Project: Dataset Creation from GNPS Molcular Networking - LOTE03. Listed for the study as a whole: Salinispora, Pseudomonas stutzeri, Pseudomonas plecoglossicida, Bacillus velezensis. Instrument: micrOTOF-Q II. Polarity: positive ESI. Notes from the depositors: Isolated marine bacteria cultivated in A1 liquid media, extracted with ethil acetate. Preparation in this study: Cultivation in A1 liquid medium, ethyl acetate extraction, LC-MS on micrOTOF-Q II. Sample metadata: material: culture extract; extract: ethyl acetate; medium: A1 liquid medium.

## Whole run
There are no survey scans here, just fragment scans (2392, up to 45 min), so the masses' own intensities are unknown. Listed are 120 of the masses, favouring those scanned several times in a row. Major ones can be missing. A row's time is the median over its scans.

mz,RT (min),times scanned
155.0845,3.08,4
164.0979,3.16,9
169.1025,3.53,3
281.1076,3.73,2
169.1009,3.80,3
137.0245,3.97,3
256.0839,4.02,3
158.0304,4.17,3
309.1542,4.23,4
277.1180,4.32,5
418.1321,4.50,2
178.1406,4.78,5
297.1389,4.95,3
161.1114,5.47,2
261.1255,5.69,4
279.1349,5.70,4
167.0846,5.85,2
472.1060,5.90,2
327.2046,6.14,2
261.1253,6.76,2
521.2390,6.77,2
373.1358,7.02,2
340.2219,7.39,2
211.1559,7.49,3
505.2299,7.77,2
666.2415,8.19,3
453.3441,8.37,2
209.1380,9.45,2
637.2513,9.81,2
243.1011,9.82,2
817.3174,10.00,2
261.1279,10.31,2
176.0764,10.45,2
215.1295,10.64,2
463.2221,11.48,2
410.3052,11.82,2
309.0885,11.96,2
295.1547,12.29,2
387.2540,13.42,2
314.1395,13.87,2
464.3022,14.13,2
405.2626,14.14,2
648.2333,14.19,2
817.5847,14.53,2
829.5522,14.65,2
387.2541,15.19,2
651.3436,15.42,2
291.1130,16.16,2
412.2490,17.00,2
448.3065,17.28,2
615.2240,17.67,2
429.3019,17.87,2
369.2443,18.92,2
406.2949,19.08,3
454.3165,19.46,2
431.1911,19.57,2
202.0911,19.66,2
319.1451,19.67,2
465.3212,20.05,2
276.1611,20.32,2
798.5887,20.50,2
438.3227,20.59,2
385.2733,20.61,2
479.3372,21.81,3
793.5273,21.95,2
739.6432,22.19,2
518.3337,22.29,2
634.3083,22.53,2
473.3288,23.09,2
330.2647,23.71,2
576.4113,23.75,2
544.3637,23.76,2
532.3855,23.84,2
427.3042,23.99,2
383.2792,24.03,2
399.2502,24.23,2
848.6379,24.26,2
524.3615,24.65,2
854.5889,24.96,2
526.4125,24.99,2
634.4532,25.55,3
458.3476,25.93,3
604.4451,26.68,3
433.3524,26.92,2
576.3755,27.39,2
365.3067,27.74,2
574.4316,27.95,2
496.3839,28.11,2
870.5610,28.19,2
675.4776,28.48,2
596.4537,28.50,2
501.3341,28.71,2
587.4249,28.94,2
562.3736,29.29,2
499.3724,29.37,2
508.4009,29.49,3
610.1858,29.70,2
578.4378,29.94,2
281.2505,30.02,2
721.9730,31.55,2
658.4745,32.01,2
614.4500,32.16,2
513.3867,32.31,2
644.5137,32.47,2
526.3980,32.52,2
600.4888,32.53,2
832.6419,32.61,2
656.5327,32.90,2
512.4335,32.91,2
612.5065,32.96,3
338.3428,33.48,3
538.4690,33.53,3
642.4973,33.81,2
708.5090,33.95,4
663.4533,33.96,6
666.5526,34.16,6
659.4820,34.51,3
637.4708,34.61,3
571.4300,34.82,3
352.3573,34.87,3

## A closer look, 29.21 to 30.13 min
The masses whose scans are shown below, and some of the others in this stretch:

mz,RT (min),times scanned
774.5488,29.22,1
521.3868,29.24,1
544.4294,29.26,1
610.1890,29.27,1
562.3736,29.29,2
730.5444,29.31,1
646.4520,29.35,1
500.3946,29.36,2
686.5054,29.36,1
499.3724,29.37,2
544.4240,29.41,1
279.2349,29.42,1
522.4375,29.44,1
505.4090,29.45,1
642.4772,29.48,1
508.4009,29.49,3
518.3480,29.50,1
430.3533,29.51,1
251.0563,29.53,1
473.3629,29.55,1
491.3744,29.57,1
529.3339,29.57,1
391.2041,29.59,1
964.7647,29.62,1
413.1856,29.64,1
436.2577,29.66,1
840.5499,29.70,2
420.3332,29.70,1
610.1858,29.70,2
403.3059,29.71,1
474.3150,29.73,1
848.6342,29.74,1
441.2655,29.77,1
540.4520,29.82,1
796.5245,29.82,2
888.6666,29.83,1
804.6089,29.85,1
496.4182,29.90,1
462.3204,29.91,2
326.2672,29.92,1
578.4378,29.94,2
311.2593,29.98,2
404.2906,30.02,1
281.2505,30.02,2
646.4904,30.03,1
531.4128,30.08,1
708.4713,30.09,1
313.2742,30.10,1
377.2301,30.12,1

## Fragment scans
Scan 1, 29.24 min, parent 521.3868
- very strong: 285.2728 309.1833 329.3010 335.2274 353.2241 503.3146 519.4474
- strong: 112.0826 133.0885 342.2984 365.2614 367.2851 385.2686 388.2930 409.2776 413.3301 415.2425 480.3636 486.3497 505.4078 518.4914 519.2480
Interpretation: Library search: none. No confident formula. Neutral losses: H2O + NH3 to 486.3497.

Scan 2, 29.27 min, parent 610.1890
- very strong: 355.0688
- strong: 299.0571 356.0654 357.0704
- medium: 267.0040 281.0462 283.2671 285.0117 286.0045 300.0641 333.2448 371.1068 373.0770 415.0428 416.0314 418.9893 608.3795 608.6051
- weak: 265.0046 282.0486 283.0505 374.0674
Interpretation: Reads as siloxane background ion.

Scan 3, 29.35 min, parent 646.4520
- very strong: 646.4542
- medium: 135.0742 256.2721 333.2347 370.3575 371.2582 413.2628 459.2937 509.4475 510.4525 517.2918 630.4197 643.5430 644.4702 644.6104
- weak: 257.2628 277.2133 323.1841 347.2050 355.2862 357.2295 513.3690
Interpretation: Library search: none. No confident formula.

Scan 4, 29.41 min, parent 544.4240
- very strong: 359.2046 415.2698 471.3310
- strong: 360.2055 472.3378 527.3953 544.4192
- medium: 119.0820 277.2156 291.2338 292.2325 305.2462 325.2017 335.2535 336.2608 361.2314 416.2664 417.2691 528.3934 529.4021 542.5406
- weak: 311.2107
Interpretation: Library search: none. Candidate ion formulas, none certain: C30H58NO7+ 0.60. The first would be C30H54O7 as [M+NH4]+. If C30H58NO7+: assigned ions: 528.3934 C29H54NO7+, 527.3953 C30H55O7+, 471.3310 C26H47O7+, 416.2664 C21H38NO7+, 415.2698 C22H39O7+, 359.2046 C18H31O7+, 291.2338 C19H31O2+, 277.2156 C18H29O2+. Neutral losses: NH3 to 527.3953.

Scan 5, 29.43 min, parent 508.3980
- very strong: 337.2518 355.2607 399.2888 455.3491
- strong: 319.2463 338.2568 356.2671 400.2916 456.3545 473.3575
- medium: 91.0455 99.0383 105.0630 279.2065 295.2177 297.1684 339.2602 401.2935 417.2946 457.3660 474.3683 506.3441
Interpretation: C30H54NO5+; most likely C30H50O5 as [M+NH4]+. No structure assigned. Some main peaks are unassigned, so the spectrum may be mixed.

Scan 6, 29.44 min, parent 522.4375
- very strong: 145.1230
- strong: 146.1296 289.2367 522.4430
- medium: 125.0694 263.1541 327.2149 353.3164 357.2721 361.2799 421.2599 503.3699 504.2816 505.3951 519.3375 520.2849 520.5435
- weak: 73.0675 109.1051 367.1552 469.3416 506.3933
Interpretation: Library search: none. Candidate ion formulas, none certain: C28H60NO7+ 0.12. Fragments with one fitting formula: 146.1296 C6H16N3O+, 145.1230 C8H17O2+.

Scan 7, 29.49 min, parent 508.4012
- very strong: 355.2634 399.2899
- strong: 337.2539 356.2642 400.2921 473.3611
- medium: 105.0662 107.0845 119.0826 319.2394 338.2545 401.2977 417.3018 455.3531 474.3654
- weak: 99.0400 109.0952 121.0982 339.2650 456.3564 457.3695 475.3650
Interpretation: C30H54NO5+; most likely C30H50O5 as [M+NH4]+. No structure assigned. Some main peaks are unassigned, so the spectrum may be mixed.

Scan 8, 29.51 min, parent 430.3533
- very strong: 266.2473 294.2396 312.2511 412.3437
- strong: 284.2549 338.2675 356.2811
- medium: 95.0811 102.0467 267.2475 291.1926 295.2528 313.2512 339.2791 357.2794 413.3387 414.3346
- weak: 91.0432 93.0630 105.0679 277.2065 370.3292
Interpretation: Tentative composition C24H48NO5+.

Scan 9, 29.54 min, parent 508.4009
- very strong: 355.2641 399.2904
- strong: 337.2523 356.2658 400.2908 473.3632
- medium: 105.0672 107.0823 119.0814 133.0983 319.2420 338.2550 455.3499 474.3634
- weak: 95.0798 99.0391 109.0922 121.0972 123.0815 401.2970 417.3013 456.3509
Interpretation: C30H54NO5+; most likely C30H50O5 as [M+NH4]+. No structure assigned. Some main peaks are unassigned, so the spectrum may be mixed.

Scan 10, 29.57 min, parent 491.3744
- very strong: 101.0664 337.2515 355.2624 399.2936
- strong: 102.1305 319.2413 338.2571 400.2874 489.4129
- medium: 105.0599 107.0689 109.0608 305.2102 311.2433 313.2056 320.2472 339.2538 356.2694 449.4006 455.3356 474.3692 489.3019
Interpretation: Comes out with scan 5, and together they fit one molecule, C30H50O5, as [M+NH4]+ there and [M+H]+ here. That would make the ion C30H51O5+.

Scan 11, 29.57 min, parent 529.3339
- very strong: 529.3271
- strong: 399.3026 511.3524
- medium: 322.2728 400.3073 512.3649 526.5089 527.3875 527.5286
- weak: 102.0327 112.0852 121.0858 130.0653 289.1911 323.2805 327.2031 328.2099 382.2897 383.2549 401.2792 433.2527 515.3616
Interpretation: Comes out with scan 5, and the two masses fit one molecule, C30H50O5, as [M+NH4]+ there and [M+K]+ here. Without that clue: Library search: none. No confident formula. Fragments with one fitting formula: 130.0653 C9H8N+, 121.0858 C5H13O3+.

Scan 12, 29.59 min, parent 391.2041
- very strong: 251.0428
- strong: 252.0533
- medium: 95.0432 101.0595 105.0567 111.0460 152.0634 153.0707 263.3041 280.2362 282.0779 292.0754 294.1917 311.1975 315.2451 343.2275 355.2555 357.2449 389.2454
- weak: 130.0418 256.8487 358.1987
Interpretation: The ion is C22H32O4P+. Some main peaks are unassigned, so the spectrum may be mixed.

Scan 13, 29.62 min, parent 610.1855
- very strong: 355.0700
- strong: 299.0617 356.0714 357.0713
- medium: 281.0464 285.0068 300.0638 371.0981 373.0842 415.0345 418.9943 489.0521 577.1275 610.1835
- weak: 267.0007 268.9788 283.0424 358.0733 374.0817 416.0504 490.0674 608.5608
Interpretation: Reads as siloxane background ion.

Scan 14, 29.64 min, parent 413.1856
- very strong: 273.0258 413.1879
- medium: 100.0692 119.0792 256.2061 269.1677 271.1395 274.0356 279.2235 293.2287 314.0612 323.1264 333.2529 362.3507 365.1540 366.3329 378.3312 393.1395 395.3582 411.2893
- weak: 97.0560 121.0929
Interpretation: Tentative composition C22H31NaO4P+. This ion alone may not settle the call. Some main peaks are unassigned, so the spectrum may be mixed.

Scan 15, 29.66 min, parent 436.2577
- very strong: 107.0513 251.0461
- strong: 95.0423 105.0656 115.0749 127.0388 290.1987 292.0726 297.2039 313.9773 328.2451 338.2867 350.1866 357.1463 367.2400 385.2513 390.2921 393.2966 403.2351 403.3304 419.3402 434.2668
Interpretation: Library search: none. No confident formula. Neutral losses: C6H10O4 to 290.1987. Fragments with one fitting formula: 105.0656 C3H9N2O2+.

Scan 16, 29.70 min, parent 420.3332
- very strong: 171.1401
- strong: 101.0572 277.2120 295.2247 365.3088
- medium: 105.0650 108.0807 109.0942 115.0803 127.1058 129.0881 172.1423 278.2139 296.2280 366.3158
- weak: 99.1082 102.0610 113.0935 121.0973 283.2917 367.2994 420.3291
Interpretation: Tentative composition C22H46NO6+. Some main peaks are unassigned, so the spectrum may be mixed.

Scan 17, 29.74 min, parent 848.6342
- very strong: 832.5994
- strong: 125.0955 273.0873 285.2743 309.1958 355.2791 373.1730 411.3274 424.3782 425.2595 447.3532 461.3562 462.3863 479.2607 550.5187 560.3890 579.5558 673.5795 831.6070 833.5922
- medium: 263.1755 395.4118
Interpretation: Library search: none. No confident formula. Neutral losses: NH3 to 831.6070.

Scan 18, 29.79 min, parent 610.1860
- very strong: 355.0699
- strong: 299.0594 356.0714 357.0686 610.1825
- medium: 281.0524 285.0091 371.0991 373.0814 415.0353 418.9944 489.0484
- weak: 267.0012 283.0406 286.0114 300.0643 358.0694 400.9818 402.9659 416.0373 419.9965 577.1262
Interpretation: Reads as siloxane background ion.

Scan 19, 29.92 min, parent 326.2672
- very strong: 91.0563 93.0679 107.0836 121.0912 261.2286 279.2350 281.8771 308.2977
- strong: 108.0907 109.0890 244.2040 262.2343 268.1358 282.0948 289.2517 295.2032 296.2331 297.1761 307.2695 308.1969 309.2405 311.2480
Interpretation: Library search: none. No confident formula. Neutral losses: NH3 to 309.2405.

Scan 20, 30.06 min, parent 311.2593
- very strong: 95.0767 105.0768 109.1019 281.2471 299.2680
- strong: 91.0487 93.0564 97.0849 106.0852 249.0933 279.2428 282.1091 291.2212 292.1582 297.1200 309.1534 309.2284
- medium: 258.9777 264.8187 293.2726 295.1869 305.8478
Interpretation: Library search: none. No confident formula. Neutral losses: CH2O to 281.2471. Fragments with one fitting formula: 109.1019 C8H13+.

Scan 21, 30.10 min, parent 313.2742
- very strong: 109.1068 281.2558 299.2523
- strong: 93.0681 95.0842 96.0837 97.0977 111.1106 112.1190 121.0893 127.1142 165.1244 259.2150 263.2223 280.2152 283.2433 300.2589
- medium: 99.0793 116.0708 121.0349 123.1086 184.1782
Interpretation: Tentative composition C19H37O3+. Some main peaks are unassigned, so the spectrum may be mixed.

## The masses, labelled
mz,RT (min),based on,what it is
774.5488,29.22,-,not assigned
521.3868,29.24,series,"probably an ethoxylated polymer, one of a series 44.026 Da apart in neutral mass"
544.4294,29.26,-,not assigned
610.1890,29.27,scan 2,probably a siloxane background ion
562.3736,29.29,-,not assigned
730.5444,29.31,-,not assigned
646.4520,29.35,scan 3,not assigned
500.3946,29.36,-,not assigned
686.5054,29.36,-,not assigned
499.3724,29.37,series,"probably an ethoxylated polymer, one of a series 44.026 Da apart in neutral mass"
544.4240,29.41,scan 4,not assigned
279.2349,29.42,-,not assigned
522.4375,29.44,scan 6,not assigned
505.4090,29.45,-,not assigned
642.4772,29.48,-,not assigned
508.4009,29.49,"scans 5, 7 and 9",probably C30H50O5 [M+NH4]+ (the spectrum may be mixed)
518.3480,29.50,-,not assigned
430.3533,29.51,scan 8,tentatively C24H48NO5+
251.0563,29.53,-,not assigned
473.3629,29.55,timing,probably [M+H-H2O]+ of the molecule that gives 508.4009 (C30H50O5)
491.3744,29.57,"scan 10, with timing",probably [M+H]+ of the molecule that gives 508.4009 (C30H50O5)
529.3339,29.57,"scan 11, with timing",probably [M+K]+ of the molecule that gives 508.4009 (C30H50O5)
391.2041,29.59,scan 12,probably C22H32O4P+ (the spectrum may be mixed)
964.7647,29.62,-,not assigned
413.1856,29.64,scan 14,tentatively C22H31NaO4P+ (the spectrum may be mixed)
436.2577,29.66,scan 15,not assigned
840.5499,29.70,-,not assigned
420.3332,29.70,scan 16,tentatively C22H46NO6+ (the spectrum may be mixed)
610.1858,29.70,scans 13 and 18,probably a siloxane background ion
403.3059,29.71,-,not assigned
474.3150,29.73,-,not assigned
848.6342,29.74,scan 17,not assigned
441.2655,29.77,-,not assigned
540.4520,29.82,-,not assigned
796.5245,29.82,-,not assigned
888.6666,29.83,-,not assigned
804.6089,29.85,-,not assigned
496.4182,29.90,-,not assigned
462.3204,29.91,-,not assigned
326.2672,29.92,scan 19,not assigned
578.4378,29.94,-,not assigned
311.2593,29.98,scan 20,not assigned
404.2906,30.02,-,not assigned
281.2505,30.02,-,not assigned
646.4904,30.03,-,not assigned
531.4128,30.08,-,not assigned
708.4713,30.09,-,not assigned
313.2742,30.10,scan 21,tentatively C19H37O3+ (the spectrum may be mixed)
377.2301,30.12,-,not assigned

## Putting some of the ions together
- At 29.49 min, 4 masses probably come from one molecule, C30H50O5: 508.4009 [M+NH4]+, 491.3744 [M+H]+, 529.3339 [M+K]+ and 473.3629 [M+H-H2O]+.